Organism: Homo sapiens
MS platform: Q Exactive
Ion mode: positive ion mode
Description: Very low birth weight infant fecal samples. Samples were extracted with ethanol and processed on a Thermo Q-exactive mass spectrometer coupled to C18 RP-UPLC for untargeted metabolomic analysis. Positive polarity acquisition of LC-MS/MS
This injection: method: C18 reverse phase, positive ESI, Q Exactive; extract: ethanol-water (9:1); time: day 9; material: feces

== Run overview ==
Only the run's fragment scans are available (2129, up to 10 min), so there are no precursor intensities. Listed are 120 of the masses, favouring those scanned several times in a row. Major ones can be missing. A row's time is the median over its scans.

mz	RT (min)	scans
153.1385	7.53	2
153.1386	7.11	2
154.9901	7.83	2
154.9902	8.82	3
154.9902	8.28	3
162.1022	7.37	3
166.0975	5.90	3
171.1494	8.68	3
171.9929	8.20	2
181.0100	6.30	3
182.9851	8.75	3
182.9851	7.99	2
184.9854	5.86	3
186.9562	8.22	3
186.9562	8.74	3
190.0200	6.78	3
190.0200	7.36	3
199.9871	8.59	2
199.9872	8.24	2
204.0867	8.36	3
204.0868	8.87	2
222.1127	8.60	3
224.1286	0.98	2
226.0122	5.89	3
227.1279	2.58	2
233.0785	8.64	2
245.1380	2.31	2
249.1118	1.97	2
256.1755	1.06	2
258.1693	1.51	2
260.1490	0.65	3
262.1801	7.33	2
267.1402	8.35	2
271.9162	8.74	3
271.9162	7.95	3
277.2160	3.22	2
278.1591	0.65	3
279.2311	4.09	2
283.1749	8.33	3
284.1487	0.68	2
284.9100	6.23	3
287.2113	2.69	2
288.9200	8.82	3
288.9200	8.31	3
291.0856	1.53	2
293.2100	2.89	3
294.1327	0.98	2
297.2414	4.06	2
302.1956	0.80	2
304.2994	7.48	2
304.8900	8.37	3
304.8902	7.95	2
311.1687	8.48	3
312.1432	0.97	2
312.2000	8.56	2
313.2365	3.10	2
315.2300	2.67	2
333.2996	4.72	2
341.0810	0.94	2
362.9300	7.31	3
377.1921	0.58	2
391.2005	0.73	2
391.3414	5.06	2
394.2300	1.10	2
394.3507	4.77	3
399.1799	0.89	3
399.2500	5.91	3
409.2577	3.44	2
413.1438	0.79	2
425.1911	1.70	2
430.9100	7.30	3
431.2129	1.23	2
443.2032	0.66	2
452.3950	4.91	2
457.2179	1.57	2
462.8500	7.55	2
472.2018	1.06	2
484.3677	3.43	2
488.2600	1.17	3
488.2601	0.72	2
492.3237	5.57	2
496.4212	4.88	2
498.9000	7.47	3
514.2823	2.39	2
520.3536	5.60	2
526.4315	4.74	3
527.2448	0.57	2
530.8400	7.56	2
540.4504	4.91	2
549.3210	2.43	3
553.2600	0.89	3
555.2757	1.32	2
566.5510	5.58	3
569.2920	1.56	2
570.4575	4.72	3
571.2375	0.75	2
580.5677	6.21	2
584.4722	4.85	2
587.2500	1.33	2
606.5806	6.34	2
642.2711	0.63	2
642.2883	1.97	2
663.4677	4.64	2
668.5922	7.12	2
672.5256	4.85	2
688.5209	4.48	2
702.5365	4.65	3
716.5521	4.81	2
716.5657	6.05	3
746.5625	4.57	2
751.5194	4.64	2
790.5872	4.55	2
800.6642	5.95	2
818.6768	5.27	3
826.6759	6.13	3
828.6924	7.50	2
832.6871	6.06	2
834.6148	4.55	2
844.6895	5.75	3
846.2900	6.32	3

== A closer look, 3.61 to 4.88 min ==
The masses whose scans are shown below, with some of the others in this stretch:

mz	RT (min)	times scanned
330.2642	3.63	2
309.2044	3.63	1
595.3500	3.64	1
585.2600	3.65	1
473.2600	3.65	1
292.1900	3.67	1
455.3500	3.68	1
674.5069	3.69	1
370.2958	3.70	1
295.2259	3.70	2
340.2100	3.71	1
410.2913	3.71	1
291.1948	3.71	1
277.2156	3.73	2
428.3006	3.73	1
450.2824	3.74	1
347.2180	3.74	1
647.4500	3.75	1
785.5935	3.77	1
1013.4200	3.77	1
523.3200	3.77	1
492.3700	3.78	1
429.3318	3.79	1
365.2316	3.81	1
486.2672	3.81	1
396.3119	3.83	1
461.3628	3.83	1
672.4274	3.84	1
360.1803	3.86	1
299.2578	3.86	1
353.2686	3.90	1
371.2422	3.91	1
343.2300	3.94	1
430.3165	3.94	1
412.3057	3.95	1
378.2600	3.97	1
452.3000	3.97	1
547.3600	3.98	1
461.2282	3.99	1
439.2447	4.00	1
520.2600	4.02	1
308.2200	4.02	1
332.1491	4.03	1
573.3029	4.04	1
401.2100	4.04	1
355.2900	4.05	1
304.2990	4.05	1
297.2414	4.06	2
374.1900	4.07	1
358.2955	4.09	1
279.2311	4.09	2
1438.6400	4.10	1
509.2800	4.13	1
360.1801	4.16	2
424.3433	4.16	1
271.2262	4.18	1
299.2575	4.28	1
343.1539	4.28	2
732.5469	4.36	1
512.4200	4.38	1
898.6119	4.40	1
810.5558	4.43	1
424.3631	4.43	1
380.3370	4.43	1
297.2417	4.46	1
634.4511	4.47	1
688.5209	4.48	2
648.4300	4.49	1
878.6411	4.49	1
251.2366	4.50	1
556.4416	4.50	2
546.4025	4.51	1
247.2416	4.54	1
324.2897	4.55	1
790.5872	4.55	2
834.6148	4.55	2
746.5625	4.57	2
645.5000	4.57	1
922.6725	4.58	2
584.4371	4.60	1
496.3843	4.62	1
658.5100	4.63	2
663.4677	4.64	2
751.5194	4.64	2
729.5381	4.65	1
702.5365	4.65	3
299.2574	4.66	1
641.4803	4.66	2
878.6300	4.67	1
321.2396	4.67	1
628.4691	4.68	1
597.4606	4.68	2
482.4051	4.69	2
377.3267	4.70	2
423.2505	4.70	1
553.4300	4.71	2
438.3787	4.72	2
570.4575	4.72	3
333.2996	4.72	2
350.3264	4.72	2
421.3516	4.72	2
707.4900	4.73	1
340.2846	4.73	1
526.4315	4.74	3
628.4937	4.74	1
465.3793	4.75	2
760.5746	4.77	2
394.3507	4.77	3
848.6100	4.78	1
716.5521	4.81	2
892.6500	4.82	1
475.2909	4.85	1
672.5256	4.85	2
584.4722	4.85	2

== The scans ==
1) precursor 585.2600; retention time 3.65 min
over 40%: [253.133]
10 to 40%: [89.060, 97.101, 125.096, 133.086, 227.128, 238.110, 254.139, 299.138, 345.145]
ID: Low-mass fragments fit 97.101 C7H13+, 89.060 C4H9O2+. Often a marker: 89.060 (polyethylene glycol unit); isomers are possible.

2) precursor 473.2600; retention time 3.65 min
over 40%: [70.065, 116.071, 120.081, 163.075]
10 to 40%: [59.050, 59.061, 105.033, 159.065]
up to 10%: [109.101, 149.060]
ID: Formula candidates: C21H37N4O8+ 0.25. Low-mass fragments fit 120.081 C8H10N+, 116.071 C5H10NO2+, 109.101 C8H13+, 70.065 C4H8N+, 59.061 C2H7N2+, 59.050 C3H7O+. Often a marker: 120.081 (phenylalanine immonium), 70.065 (proline immonium); isomers are possible.

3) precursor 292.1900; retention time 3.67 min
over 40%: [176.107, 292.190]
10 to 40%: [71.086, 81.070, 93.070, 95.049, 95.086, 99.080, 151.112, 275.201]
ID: Ion C17H26NO3+, likely [M+H]+ of C17H25NO3; structure open. Confidence 0.78.
Fragment ions: 71.086 C5H11+; 81.070 C6H9+; 93.070 C7H9+ (C10H17NO3 lost); 95.049 C6H7O+ (C11H19NO2 lost); 95.086 C7H11+ (C10H15NO3 lost); 99.080 C6H11O+ (C11H15NO2 lost); 151.112 C10H15O+ (C7H11NO2 lost); 176.107 C11H14NO+ (C6H12O2 lost); 292.190 C17H26NO3+ precursor

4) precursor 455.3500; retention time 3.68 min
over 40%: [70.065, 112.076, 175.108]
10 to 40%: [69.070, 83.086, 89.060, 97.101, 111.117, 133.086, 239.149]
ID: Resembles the [M+H]+ spectrum of a known compound (CCCCCCCCCCCCCCCC(=O)NCCCC(NC(C)=O)C(=O)O, m/z 413.3374); the precursor differs by +C2H2O. Ion C25H47N2O5+, neutral C25H46N2O5. The formula is firmer than the structure.
Fragment ions: 69.070 C5H9+; 70.065 C4H8N+; 83.086 C6H11+; 97.101 C7H13+; 112.076 C6H10NO+; 175.108 C7H15N2O3+

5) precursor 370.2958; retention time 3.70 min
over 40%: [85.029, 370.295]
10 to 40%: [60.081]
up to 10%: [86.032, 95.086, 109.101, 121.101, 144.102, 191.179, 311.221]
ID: Lipid: CAR 14:1 (C21H39NO4, [M+H]+).
Fragment ions: 60.081 C3H10N+; 85.029 C4H5O2+; 311.221 C18H31O4+ (C3H9N lost); 370.295 C21H40NO4+ precursor

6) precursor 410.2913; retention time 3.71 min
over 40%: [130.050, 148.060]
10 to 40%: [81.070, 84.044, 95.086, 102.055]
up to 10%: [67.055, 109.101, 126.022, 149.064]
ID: Ion C23H40NO5+, likely [M+H]+ of C23H39NO5; structure open. Confidence 0.97. Class: Carboxylic acids and derivatives.
Fragment ions: 67.055 C5H7+; 81.070 C6H9+; 84.044 C4H6NO+; 95.086 C7H11+; 102.055 C4H8NO2+; 109.101 C8H13+; 130.050 C5H8NO3+; 148.060 C5H10NO4+

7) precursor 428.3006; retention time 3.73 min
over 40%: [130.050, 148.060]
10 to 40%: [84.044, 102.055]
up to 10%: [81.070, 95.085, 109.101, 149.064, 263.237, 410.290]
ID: Ion C23H42NO6+, likely [M+H]+ of C23H41NO6; structure open. Confidence 0.95. Class: Carboxylic acids and derivatives.
Fragment ions: 81.070 C6H9+; 84.044 C4H6NO+; 95.085 C7H11+; 102.055 C4H8NO2+; 109.101 C8H13+; 130.050 C5H8NO3+; 148.060 C5H10NO4+; 263.237 C18H31O+ (C5H11NO5 lost); 410.290 C23H40NO5+ (H2O lost)

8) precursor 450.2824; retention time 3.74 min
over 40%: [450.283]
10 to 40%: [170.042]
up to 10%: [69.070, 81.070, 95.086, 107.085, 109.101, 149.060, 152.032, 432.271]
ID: Comes out with scan 7, and together they fit one molecule, C23H41NO6, as [M+H]+ there and [M+Na]+ here. So this ion is probably C23H41NNaO6+.
Fragment ions: 69.070 C5H9+; 81.070 C6H9+; 95.086 C7H11+; 107.085 C8H11+; 109.101 C8H13+; 149.060 C9H9O2+; 152.032 C5H7NNaO3+; 170.042 C5H9NNaO4+; 432.271 C23H39NNaO5+ (H2O lost); 450.283 C23H41NNaO6+ precursor

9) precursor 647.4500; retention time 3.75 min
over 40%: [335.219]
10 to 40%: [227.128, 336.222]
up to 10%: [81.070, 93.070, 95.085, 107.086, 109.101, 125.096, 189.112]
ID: Tentative composition C36H64NaO8+. This ion alone may not settle the call. Confidence 0.73.
Fragment ions: 81.070 C6H9+; 93.070 C7H9+; 95.085 C7H11+; 107.086 C8H11+; 109.101 C8H13+; 125.096 C8H13O+; 189.112 C9H17O4+; 227.128 C12H19O4+; 335.219 C18H32NaO4+

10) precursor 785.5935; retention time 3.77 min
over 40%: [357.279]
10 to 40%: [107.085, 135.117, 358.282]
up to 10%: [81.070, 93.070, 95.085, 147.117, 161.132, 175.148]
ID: Ion formula C48H81O8+; adduct and structure open. Confidence 1.00. Class: Steroids and steroid derivatives.
Fragment ions: 81.070 C6H9+; 93.070 C7H9+; 95.085 C7H11+; 107.085 C8H11+; 135.117 C10H15+; 147.117 C11H15+; 161.132 C12H17+; 175.148 C13H19+; 357.279 C24H37O2+

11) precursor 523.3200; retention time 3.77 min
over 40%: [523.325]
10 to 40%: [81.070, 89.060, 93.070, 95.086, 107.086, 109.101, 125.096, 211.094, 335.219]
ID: Low-mass fragments fit 109.101 C8H13+, 107.086 C8H11+, 95.086 C7H11+, 93.070 C7H9+, 89.060 C4H9O2+, 81.070 C6H9+. Often a marker: 89.060 (polyethylene glycol unit); isomers are possible.

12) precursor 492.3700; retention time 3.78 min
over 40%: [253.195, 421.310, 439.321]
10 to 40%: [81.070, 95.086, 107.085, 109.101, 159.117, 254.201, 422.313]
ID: Tentative composition C29H50NO5+. The call may need more than this one scan. Confidence 0.57.
Fragment ions: 81.070 C6H9+; 95.086 C7H11+; 107.085 C8H11+; 109.101 C8H13+; 159.117 C12H15+; 253.195 C19H25+; 254.201 C19H26+•; 421.310 C29H41O2+; 439.321 C29H43O3+ (2 H2O + NH3 lost)

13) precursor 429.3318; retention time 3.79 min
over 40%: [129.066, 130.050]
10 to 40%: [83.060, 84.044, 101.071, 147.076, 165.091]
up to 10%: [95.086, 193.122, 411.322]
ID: Ion C23H45N2O5+, likely [M+H]+ of C23H44N2O5; structure open. Confidence 0.97. Class: Carboxylic acids and derivatives.
Fragment ions: 83.060 C4H7N2+; 84.044 C4H6NO+; 95.086 C7H11+; 101.071 C4H9N2O+; 129.066 C5H9N2O2+; 130.050 C5H8NO3+; 147.076 C5H11N2O3+; 165.091 C10H13O2+; 193.122 C12H17O2+; 411.322 C23H43N2O4+ (H2O lost)

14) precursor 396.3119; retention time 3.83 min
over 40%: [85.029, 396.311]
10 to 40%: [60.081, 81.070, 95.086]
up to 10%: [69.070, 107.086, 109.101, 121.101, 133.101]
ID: Ion formula C23H42NO4+; adduct and structure open. Confidence 1.00. Class: Fatty Acyls.
Fragment ions: 60.081 C3H10N+; 69.070 C5H9+; 81.070 C6H9+; 85.029 C4H5O2+; 95.086 C7H11+; 107.086 C8H11+; 109.101 C8H13+; 121.101 C9H13+; 133.101 C10H13+; 396.311 C23H42NO4+ precursor

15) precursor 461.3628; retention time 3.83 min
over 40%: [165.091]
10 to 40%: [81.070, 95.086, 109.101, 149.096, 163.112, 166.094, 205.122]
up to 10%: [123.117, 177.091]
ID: Ion formula C29H49O4+; adduct and structure open. Confidence 1.00. Class: Prenol lipids.
Fragment ions: 81.070 C6H9+; 95.086 C7H11+; 109.101 C8H13+; 123.117 C9H15+; 149.096 C10H13O+; 163.112 C11H15O+; 165.091 C10H13O2+; 177.091 C11H13O2+; 205.122 C13H17O2+

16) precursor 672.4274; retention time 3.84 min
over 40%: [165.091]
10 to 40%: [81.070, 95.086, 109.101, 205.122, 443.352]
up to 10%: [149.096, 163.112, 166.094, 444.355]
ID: Ion C35H62NO11+, likely [M+NH4]+ of C35H58O11; structure open. Confidence 0.96.
Fragment ions: 81.070 C6H9+; 95.086 C7H11+; 109.101 C8H13+; 149.096 C10H13O+; 163.112 C11H15O+; 165.091 C10H13O2+; 205.122 C13H17O2+; 443.352 C29H47O3+

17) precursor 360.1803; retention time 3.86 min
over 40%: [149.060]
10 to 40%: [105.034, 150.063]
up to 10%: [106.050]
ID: Tentative composition C20H26NO5+. Confidence 0.53.
Fragment ions: 105.034 C7H5O+; 149.060 C9H9O2+

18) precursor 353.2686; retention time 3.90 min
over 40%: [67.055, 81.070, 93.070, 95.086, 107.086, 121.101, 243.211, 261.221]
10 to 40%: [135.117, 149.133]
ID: Tentatively the lipid MG 18:3 (C21H36O4, [M+H]+). Confidence 0.57.
Fragment ions: 67.055 C5H7+; 81.070 C6H9+; 93.070 C7H9+; 95.086 C7H11+; 107.086 C8H11+; 121.101 C9H13+; 135.117 C10H15+; 149.133 C11H17+; 243.211 C18H27+; 261.221 C18H29O+ (C3H8O3 lost)

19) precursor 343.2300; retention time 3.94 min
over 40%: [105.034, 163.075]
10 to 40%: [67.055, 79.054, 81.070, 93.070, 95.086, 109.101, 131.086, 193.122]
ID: Formula candidates: C19H35O3S+ 0.63. Assuming C19H35O3S+: assigned ions: 193.122 C12H17O2+, 163.075 C10H11O2+, 131.086 C10H11+, 109.101 C8H13+, 105.034 C7H5O+, 95.086 C7H11+, 93.070 C7H9+, 81.070 C6H9+, 79.054 C6H7+, 67.055 C5H7+.

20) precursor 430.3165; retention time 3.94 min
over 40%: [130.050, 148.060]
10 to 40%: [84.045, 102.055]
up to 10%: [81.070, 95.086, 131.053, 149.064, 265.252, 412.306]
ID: Tentatively 2-(12-hydroxyoctadecanoylamino)pentanedioic acid, CCCCCCC(O)CCCCCCCCCCC(=O)NC(CCC(=O)O)C(=O)O or a related isomer (C23H43NO6, [M+H]+). Confidence 0.53. Class: Carboxylic acids and derivatives.
Fragment ions: 81.070 C6H9+; 84.045 C4H6NO+; 95.086 C7H11+; 102.055 C4H8NO2+; 130.050 C5H8NO3+; 148.060 C5H10NO4+; 265.252 C18H33O+ (C5H11NO5 lost); 412.306 C23H42NO5+ (H2O lost)
Chance of each structure for C23H43NO6 [M+H]+: 33% 2-(12-hydroxyoctadecanoylamino)pentanedioic acid, CCCCCCC(O)CCCCCCCCCCC(=O)NC(CCC(=O)O)C(=O)O; 6% 3-hydroxyoctadecanoyl glutamic acid, CCCCCCCCCCCCCCCC(O)CC(=O)NC(CCC(=O)O)C(=O)O (in silico); 61% not listed

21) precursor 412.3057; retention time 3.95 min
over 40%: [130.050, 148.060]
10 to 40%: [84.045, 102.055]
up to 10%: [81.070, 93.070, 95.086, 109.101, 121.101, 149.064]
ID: Appears at about the same time as scan 20, and the two masses fit one molecule, C23H43NO6, as [M+H]+ there and [M+H-H2O]+ here. From this scan alone: Tentatively the lipid FA 18:1 amide of glutamic acid (C23H41NO5, [M+H]+). Confidence 0.52.
Fragment ions: 81.070 C6H9+; 84.045 C4H6NO+; 93.070 C7H9+; 95.086 C7H11+; 102.055 C4H8NO2+; 109.101 C8H13+; 121.101 C9H13+; 130.050 C5H8NO3+; 148.060 C5H10NO4+

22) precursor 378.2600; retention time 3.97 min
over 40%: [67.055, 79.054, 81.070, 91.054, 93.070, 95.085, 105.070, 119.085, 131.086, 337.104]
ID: Tentative composition C20H37NNaO4+. This ion alone may not settle the call. Confidence 0.87.
Fragment ions: 67.055 C5H7+; 79.054 C6H7+; 81.070 C6H9+; 91.054 C7H7+; 93.070 C7H9+; 95.085 C7H11+; 105.070 C8H9+; 119.085 C9H11+; 131.086 C10H11+

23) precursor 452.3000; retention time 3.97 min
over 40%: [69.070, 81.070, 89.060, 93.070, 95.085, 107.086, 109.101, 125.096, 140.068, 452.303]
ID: Elutes with scan 20, and the two masses fit one molecule, C23H43NO6, as [M+H]+ there and [M+Na]+ here. From this scan alone: Formula candidates: C25H42NO6+ 0.64. Assuming C25H42NO6+: fragment formulas: 125.096 C8H13O+, 109.101 C8H13+, 107.086 C8H11+, 95.085 C7H11+, 93.070 C7H9+, 81.070 C6H9+, 69.070 C5H9+.

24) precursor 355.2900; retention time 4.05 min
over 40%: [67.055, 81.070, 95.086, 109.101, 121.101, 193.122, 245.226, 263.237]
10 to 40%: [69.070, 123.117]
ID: Low-mass fragments fit 123.117 C9H15+, 121.101 C9H13+, 109.101 C8H13+, 95.086 C7H11+, 81.070 C6H9+, 69.070 C5H9+, 67.055 C5H7+.

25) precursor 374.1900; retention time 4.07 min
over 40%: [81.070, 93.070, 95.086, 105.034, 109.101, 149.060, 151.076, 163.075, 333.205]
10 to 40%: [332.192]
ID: Formula candidates: C20H28N3O2S+ 0.18. Low-mass fragments fit 109.101 C8H13+, 95.086 C7H11+, 93.070 C7H9+, 81.070 C6H9+.

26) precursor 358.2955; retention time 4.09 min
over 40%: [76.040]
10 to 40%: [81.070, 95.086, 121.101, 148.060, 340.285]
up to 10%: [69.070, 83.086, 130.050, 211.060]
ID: Ion formula C20H40NO4+; adduct and structure open. Confidence 1.00. Class: Carboxylic acids and derivatives.
Fragment ions: 69.070 C5H9+; 76.040 C2H6NO2+; 81.070 C6H9+; 83.086 C6H11+; 95.086 C7H11+; 121.101 C9H13+; 130.050 C5H8NO3+; 148.060 C5H10NO4+; 340.285 C20H38NO3+ (H2O lost)

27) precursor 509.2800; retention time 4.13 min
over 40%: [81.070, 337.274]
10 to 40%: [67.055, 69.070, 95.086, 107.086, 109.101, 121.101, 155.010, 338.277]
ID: Low-mass fragments fit 121.101 C9H13+, 109.101 C8H13+, 107.086 C8H11+, 95.086 C7H11+, 81.070 C6H9+, 69.070 C5H9+, 67.055 C5H7+.

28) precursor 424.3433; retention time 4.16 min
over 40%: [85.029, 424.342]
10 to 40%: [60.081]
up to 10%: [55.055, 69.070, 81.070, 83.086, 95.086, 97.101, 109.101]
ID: Ion formula C25H46NO4+; adduct and structure open. Confidence 1.00. Class: Fatty Acyls.
Fragment ions: 55.055 C4H7+; 60.081 C3H10N+; 69.070 C5H9+; 81.070 C6H9+; 83.086 C6H11+; 85.029 C4H5O2+; 95.086 C7H11+; 97.101 C7H13+; 109.101 C8H13+; 424.342 C25H46NO4+ precursor

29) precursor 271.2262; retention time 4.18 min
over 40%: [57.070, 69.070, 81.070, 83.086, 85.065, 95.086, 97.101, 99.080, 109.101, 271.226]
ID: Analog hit: FA 16:1 | [M+H]+ | delta +15.9949 | +O. Formula C16H30O3, [M+H]+. Likely change: an extra oxygen (hydroxylated or oxidized form). The link is tentative.
Fragment ions: 57.070 C4H9+; 69.070 C5H9+; 81.070 C6H9+ (C10H22O3 lost); 83.086 C6H11+ (C10H20O3 lost); 85.065 C5H9O+ (C11H22O2 lost); 95.086 C7H11+ (C9H20O3 lost); 97.101 C7H13+ (C9H18O3 lost); 99.080 C6H11O+ (C10H20O2 lost); 109.101 C8H13+ (C8H18O3 lost); 271.226 C16H31O3+ precursor

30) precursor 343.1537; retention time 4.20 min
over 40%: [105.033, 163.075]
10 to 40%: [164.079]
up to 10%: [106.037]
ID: [M+H]+ of C20H22O5; best candidate, uncertain: Di(propylene glycol) dibenzoate, CC(COCC(C)OC(=O)c1ccccc1)OC(=O)c1ccccc1. Confidence 0.61. Class: Benzene and substituted derivatives.
Fragment ions: 105.033 C7H5O+; 163.075 C10H11O2+ (C10H12O3 lost)
Chance of each structure for C20H22O5 [M+H]+: 61% Di(propylene glycol) dibenzoate, CC(COCC(C)OC(=O)c1ccccc1)OC(=O)c1ccccc1; 11% 2-(2-benzoyloxypropoxy)propyl benzoate, CC(COC(=O)c1ccccc1)OCC(C)OC(=O)c1ccccc1; 10% 3-(3-benzoyloxypropoxy)propyl benzoate, O=C(OCCCOCCCOC(=O)c1ccccc1)c1ccccc1; 9% 2-(1-benzoyloxypropan-2-yloxy)propyl benzoate, CC(COC(=O)c1ccccc1)OC(C)COC(=O)c1ccccc1; 9% not listed

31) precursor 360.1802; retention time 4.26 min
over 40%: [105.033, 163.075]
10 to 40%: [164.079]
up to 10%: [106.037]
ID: [M+NH4]+ of C20H22O5; best candidate, uncertain: Di(propylene glycol) dibenzoate, CC(COCC(C)OC(=O)c1ccccc1)OC(=O)c1ccccc1. Confidence 0.63. Class: Benzene and substituted derivatives.
Fragment ions: 105.033 C7H5O+; 163.075 C10H11O2+ (C10H15NO3 lost)
Chance of each structure for C20H22O5 [M+NH4]+: 63% Di(propylene glycol) dibenzoate, CC(COCC(C)OC(=O)c1ccccc1)OC(=O)c1ccccc1; 14% 2-(2-benzoyloxypropoxy)propyl benzoate, CC(COC(=O)c1ccccc1)OCC(C)OC(=O)c1ccccc1; 6% 2-(1-benzoyloxypropan-2-yloxy)propyl benzoate, CC(COC(=O)c1ccccc1)OC(C)COC(=O)c1ccccc1; 4% 3-(3-benzoyloxypropoxy)propyl benzoate, O=C(OCCCOCCCOC(=O)c1ccccc1)c1ccccc1; 13% not listed

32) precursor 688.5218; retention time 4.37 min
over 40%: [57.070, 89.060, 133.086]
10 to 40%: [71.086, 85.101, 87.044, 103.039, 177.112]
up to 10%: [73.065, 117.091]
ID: Tentatively CCCCCCCCCCCCOCCOCCOCCOCCOCCOCCOCCOCCOCCOCCOCCO or a related isomer (C34H70O12, [M+NH4]+). Confidence 0.56. Class: Organooxygen compounds.
Fragment ions: 57.070 C4H9+; 71.086 C5H11+; 73.065 C4H9O+; 85.101 C6H13+; 87.044 C4H7O2+; 89.060 C4H9O2+; 103.039 C4H7O3+; 117.091 C6H13O2+; 133.086 C6H13O3+; 177.112 C8H17O4+

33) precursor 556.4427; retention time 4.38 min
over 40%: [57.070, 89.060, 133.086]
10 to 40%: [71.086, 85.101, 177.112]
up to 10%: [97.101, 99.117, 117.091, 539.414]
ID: [M+NH4]+ of C28H58O9; probably Octaethylene glycol monododecyl ether, CCCCCCCCCCCCOCCOCCOCCOCCOCCOCCOCCOCCO or a near isomer. Confidence 0.74. Class: Organooxygen compounds.
Fragment ions: 57.070 C4H9+; 71.086 C5H11+; 85.101 C6H13+; 89.060 C4H9O2+; 97.101 C7H13+; 99.117 C7H15+; 117.091 C6H13O2+; 133.086 C6H13O3+; 177.112 C8H17O4+; 539.414 C28H59O9+ (NH3 lost)

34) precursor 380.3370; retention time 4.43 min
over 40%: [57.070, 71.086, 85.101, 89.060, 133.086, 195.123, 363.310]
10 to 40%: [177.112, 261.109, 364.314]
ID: [M+NH4]+ of C20H42O5; probably 3,6,9,12-Tetraoxatetracosan-1-ol, CCCCCCCCCCCCOCCOCCOCCOCCO or a near isomer. Confidence 0.78. Class: Organooxygen compounds.
Fragment ions: 57.070 C4H9+; 71.086 C5H11+; 85.101 C6H13+; 195.123 C8H19O5+ (C12H27N lost); 363.310 C20H43O5+ (NH3 lost)

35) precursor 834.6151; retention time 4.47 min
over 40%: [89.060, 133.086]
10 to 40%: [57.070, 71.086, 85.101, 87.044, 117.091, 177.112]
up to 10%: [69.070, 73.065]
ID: Ion C41H88NO15+, likely [M+NH4]+ of C41H84O15; structure open. Confidence 0.83. Class: Organooxygen compounds.
Fragment ions: 57.070 C4H9+; 69.070 C5H9+; 71.086 C5H11+; 73.065 C4H9O+; 85.101 C6H13+; 87.044 C4H7O2+; 89.060 C4H9O2+; 117.091 C6H13O2+; 133.086 C6H13O3+; 177.112 C8H17O4+
Chance of each structure for C41H84O15 [M+NH4]+: 28% CCCCCCCCCCCCCOCCOCCOCCOCCOCCOCCOCCOCCOCCOCCOCCOCCOCCOCCO; 6% CC(C)CCCCCCCCCCOCCOCCOCCOCCOCCOCCOCCOCCOCCOCCOCCOCCOCCOCCO; 66% not listed

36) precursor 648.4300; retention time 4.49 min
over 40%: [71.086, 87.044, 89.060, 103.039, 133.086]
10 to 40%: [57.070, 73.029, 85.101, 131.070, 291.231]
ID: Ion C33H62NO11+, likely [M+NH4]+ of C33H58O11; structure open. Confidence 0.97. Class: Phenol ethers.
Fragment ions: 57.070 C4H9+; 71.086 C5H11+; 73.029 C3H5O2+; 85.101 C6H13+; 87.044 C4H7O2+; 89.060 C4H9O2+; 103.039 C4H7O3+; 131.070 C6H11O3+; 133.086 C6H13O3+; 291.231 C19H31O2+
Chance of each structure for C33H58O11 [M+NH4]+: 11% CCCCCCCCCc1ccc(OCCOCCOCCOCCOCCOCCOCCOCCOCC(=O)O)cc1 (in silico); 5% CCC(C)CCC(CC)c1ccc(OCCOCCOCCOCCOCCOCCOCCOCCOCC(=O)O)cc1; 84% not listed

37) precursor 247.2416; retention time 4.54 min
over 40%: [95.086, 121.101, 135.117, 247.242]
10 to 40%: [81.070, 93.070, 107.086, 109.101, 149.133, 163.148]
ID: Ion formula C18H31+; adduct and structure open. Confidence 1.00.
Fragment ions: 81.070 C6H9+ (C12H22 lost); 93.070 C7H9+ (C11H22 lost); 95.086 C7H11+ (C11H20 lost); 107.086 C8H11+ (C10H20 lost); 109.101 C8H13+ (C10H18 lost); 121.101 C9H13+ (C9H18 lost); 135.117 C10H15+ (C8H16 lost); 149.133 C11H17+ (C7H14 lost); 163.148 C12H19+ (C6H12 lost); 247.242 C18H31+ precursor

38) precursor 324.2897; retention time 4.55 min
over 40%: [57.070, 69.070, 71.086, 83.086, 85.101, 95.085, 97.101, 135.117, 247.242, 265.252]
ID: Level 3: related to FA 18:1 amide, with +C2H2O (+42.0106 Da). Ion C20H38NO2+, neutral C20H37NO2. Suggests an acetyl group added. Treat the relationship as a lead only.
Fragment ions: 57.070 C4H9+; 69.070 C5H9+; 71.086 C5H11+; 83.086 C6H11+; 85.101 C6H13+; 95.085 C7H11+; 97.101 C7H13+; 135.117 C10H15+ (C10H23NO2 lost); 247.242 C18H31+ (C2H7NO2 lost); 265.252 C18H33O+ (C2H5NO lost)

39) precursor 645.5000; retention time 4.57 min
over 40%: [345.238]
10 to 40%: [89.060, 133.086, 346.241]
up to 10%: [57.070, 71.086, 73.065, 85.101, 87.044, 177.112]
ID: Low-mass fragments fit 89.060 C4H9O2+, 71.086 C5H11+, 57.070 C4H9+. Often a marker: 89.060 (polyethylene glycol unit); isomers are possible.

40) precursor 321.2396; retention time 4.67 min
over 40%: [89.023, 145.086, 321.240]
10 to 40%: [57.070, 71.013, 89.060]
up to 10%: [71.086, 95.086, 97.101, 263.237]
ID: Ion C18H34NaO3+, likely [M+Na]+ of C18H34O3; structure open. Confidence 0.78. Class: Fatty Acyls. This ion alone may not settle the call.
Fragment ions: 57.070 C4H9+; 71.013 C3H3O2+; 71.086 C5H11+; 89.023 C3H5O3+; 95.086 C7H11+; 97.101 C7H13+; 145.086 C7H13O3+ (C11H21Na lost); 263.237 C18H31O+; 321.240 C18H34NaO3+ precursor

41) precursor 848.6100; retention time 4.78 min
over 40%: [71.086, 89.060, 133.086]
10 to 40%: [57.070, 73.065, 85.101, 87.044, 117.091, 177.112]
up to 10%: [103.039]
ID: Low-mass fragments fit 103.039 C4H7O3+, 89.060 C4H9O2+, 87.044 C4H7O2+, 85.101 C6H13+, 73.065 C4H9O+, 71.086 C5H11+, 57.070 C4H9+. Often a marker: 89.060 (polyethylene glycol unit); isomers are possible.

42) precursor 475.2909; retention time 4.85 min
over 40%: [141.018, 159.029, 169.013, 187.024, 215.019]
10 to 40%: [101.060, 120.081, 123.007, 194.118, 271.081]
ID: Low-mass fragments fit 120.081 C8H10N+. Often a marker: 120.081 (phenylalanine immonium); isomers are possible.

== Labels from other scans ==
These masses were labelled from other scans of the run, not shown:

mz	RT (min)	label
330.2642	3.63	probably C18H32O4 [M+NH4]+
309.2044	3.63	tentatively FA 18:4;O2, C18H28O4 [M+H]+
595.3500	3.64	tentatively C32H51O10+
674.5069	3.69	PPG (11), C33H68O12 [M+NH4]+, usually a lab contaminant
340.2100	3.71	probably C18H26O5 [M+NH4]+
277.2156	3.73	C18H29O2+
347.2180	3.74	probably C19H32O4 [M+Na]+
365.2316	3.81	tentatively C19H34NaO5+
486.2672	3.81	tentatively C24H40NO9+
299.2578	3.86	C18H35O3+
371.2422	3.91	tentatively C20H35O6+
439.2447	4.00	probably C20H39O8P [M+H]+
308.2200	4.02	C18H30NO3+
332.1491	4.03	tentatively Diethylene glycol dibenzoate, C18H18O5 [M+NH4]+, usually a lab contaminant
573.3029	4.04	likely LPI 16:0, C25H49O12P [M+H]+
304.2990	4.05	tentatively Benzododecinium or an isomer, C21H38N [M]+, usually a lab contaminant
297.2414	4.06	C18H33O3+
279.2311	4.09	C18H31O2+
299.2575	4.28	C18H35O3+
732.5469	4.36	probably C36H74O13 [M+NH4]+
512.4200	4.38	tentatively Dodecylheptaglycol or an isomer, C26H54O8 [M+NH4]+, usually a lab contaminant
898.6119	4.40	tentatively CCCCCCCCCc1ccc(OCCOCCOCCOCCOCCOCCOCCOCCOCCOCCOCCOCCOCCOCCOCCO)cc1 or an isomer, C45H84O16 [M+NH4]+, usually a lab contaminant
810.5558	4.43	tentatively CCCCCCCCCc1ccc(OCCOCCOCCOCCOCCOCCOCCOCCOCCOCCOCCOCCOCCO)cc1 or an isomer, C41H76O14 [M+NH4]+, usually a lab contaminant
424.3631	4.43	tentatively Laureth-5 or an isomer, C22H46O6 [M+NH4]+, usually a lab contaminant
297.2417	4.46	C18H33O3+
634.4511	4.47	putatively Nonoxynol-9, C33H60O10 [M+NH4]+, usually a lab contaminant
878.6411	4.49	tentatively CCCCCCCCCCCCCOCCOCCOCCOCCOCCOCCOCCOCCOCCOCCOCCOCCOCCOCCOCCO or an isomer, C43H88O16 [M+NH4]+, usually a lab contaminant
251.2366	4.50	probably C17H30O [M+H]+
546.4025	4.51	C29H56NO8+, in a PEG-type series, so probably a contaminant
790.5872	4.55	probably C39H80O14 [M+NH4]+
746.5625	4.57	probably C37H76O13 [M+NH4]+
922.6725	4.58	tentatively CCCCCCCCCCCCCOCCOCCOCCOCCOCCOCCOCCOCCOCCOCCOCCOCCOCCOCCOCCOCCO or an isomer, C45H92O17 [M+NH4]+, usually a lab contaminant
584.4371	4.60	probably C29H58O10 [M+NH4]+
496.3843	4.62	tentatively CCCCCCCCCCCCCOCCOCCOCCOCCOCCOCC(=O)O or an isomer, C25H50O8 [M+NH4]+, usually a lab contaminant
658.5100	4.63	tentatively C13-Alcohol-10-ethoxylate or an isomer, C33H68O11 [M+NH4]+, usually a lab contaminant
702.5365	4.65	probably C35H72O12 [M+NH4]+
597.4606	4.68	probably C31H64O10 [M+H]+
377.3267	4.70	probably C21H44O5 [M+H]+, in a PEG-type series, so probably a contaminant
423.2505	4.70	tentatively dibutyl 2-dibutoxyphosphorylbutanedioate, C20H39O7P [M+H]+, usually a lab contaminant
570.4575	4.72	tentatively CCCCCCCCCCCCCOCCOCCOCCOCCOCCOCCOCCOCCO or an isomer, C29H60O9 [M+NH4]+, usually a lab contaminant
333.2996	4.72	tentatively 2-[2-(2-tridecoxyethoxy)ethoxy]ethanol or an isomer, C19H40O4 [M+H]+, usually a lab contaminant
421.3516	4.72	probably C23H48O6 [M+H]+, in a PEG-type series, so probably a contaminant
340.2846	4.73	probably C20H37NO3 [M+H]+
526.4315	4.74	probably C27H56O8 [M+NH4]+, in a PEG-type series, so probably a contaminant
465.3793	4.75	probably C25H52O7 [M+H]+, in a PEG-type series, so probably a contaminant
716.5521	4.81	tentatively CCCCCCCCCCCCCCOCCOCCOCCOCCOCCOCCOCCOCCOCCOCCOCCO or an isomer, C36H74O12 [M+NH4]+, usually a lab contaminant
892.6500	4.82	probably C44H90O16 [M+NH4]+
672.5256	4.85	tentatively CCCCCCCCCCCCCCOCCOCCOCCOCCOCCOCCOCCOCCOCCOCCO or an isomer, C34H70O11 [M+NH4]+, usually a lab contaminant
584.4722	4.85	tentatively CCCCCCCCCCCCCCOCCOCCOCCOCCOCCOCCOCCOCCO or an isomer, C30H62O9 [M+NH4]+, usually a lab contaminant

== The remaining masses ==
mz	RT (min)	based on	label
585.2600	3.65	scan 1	unknown
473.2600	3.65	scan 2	unknown
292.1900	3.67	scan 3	probably C17H25NO3 [M+H]+
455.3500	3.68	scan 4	probably C25H46N2O5 [M+H]+
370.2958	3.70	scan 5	CAR 14:1, C21H39NO4 [M+H]+
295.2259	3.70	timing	probably [M+H-H2O]+ of the molecule that gives 330.2642 (C18H32O4)
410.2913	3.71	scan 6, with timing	probably [M+H-H2O]+ of the molecule that gives 428.3006 (C23H41NO6)
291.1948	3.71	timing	probably [M+H-H2O]+ of the molecule that gives 309.2044 (tentatively FA 18:4;O2)
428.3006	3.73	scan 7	probably C23H41NO6 [M+H]+
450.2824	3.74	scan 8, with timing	probably [M+Na]+ of the molecule that gives 428.3006 (C23H41NO6)
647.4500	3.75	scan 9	tentatively C36H64NaO8+
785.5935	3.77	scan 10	C48H81O8+
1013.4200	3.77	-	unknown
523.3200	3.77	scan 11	unknown
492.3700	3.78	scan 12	tentatively C29H50NO5+
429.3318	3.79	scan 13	probably C23H44N2O5 [M+H]+
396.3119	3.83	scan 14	C23H42NO4+
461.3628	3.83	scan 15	C29H49O4+
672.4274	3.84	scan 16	probably C35H58O11 [M+NH4]+
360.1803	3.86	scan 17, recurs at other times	tentatively C20H26NO5+ (perhaps background, or a peak's tail)
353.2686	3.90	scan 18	tentatively MG 18:3, C21H36O4 [M+H]+
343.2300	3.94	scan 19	unknown
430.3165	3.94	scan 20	tentatively 2-(12-hydroxyoctadecanoylamino)pentanedioic acid or an isomer, C23H43NO6 [M+H]+
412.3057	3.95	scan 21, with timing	tentatively FA 18:1 amide of glutamic acid, C23H41NO5 [M+H]+, though it may just be [M+H-H2O]+ of the molecule that gives 430.3165 (C23H43NO6)
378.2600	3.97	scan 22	tentatively C20H37NNaO4+
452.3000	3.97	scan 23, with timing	probably [M+Na]+ of the molecule that gives 430.3165 (C23H43NO6)
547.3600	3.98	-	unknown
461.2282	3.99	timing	probably [M+Na]+ of the molecule that gives 439.2447 (C20H39O8P)
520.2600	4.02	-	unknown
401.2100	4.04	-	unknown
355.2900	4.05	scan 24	unknown
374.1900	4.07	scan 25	unknown
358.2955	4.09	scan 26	C20H40NO4+
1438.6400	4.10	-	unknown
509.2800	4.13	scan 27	unknown
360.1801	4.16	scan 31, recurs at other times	tentatively Di(propylene glycol) dibenzoate, C20H22O5 [M+NH4]+, usually a lab contaminant (perhaps background, or a peak's tail)
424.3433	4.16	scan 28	C25H46NO4+
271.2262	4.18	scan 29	probably C16H30O3 [M+H]+
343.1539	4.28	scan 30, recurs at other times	tentatively Di(propylene glycol) dibenzoate, C20H22O5 [M+H]+, usually a lab contaminant (perhaps background, or a peak's tail)
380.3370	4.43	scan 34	likely 3,6,9,12-Tetraoxatetracosan-1-ol or an isomer, C20H42O5 [M+NH4]+, usually a lab contaminant
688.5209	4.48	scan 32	tentatively CCCCCCCCCCCCOCCOCCOCCOCCOCCOCCOCCOCCOCCOCCOCCO or an isomer, C34H70O12 [M+NH4]+, usually a lab contaminant
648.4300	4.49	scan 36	probably C33H58O11 [M+NH4]+
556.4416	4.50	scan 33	likely Octaethylene glycol monododecyl ether or an isomer, C28H58O9 [M+NH4]+, usually a lab contaminant
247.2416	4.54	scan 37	C18H31+
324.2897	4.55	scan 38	C20H38NO2+
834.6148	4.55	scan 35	probably C41H84O15 [M+NH4]+
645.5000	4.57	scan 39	unknown
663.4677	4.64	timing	probably [M+Na]+ of the molecule that gives 658.5100 (tentatively C13-Alcohol-10-ethoxylate or an isomer), usually a lab contaminant
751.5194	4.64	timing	probably [M+Na]+ of the molecule that gives 746.5625 (C37H76O13)
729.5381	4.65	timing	probably [M+H]+ of the molecule that gives 746.5625 (C37H76O13)
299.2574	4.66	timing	probably [M+H]+ of the molecule that gives 321.2396 (C18H34O3)
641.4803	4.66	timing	probably [M+H]+ of the molecule that gives 658.5100 (tentatively C13-Alcohol-10-ethoxylate or an isomer), usually a lab contaminant
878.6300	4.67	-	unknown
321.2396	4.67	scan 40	probably C18H34O3 [M+Na]+
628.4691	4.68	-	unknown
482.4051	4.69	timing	probably [M+NH4]+ of the molecule that gives 465.3793 (C25H52O7), in a PEG-type series, so probably a contaminant
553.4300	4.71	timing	probably [M+H]+ of the molecule that gives 570.4575 (tentatively CCCCCCCCCCCCCOCCOCCOCCOCCOCCOCCOCCOCCO or an isomer), usually a lab contaminant
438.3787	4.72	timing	probably [M+NH4]+ of the molecule that gives 421.3516 (C23H48O6), in a PEG-type series, so probably a contaminant
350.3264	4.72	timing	probably [M+NH4]+ of the molecule that gives 333.2996 (tentatively 2-[2-(2-tridecoxyethoxy)ethoxy]ethanol or an isomer), usually a lab contaminant
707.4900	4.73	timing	probably [M+Na]+ of the molecule that gives 702.5365 (C35H72O12)
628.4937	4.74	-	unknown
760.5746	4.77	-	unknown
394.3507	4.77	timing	probably [M+NH4]+ of the molecule that gives 377.3267 (C21H44O5), in a PEG-type series, so probably a contaminant
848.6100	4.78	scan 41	unknown
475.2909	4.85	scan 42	unknown

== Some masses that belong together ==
- At 3.63 min, 2 masses probably come from one molecule, C18H32O4: 330.2642 [M+NH4]+ and 295.2259 [M+H-H2O]+.
- At 3.63 min, 2 masses probably come from one molecule, tentatively FA 18:4;O2 (C18H28O4): 309.2044 [M+H]+ and 291.1948 [M+H-H2O]+.
- At 3.73 min, 3 masses probably come from one molecule, C23H41NO6: 428.3006 [M+H]+, 450.2824 [M+Na]+ and 410.2913 [M+H-H2O]+.
- At 3.94 min, 2 masses probably come from one molecule, tentatively 2-(12-hydroxyoctadecanoylamino)pentanedioic acid or an isomer (C23H43NO6): 430.3165 [M+H]+ and 452.3000 [M+Na]+.
- At 4.00 min, 2 masses probably come from one molecule, C20H39O8P: 439.2447 [M+H]+ and 461.2282 [M+Na]+.
- At 4.57 min, 3 masses probably come from one molecule, C37H76O13: 746.5625 [M+NH4]+, 729.5381 [M+H]+ and 751.5194 [M+Na]+.
- At 4.63 min, 3 masses probably come from one molecule, tentatively C13-Alcohol-10-ethoxylate or an isomer (C33H68O11), usually a lab contaminant: 658.5100 [M+NH4]+, 641.4803 [M+H]+ and 663.4677 [M+Na]+.
- At 4.65 min, 2 masses probably come from one molecule, C35H72O12: 702.5365 [M+NH4]+ and 707.4900 [M+Na]+.
- At 4.67 min, 2 masses probably come from one molecule, C18H34O3: 321.2396 [M+Na]+ and 299.2574 [M+H]+.
- At 4.70 min, 2 masses probably come from one molecule, C21H44O5, in a PEG-type series, so probably a contaminant: 377.3267 [M+H]+ and 394.3507 [M+NH4]+.
- At 4.72 min, 2 masses probably come from one molecule, tentatively CCCCCCCCCCCCCOCCOCCOCCOCCOCCOCCOCCOCCO or an isomer (C29H60O9), usually a lab contaminant: 570.4575 [M+NH4]+ and 553.4300 [M+H]+.
- At 4.72 min, 2 masses probably come from one molecule, tentatively 2-[2-(2-tridecoxyethoxy)ethoxy]ethanol or an isomer (C19H40O4), usually a lab contaminant: 333.2996 [M+H]+ and 350.3264 [M+NH4]+.
- At 4.72 min, 2 masses probably come from one molecule, C23H48O6, in a PEG-type series, so probably a contaminant: 421.3516 [M+H]+ and 438.3787 [M+NH4]+.
- At 4.75 min, 2 masses probably come from one molecule, C25H52O7, in a PEG-type series, so probably a contaminant: 465.3793 [M+H]+ and 482.4051 [M+NH4]+.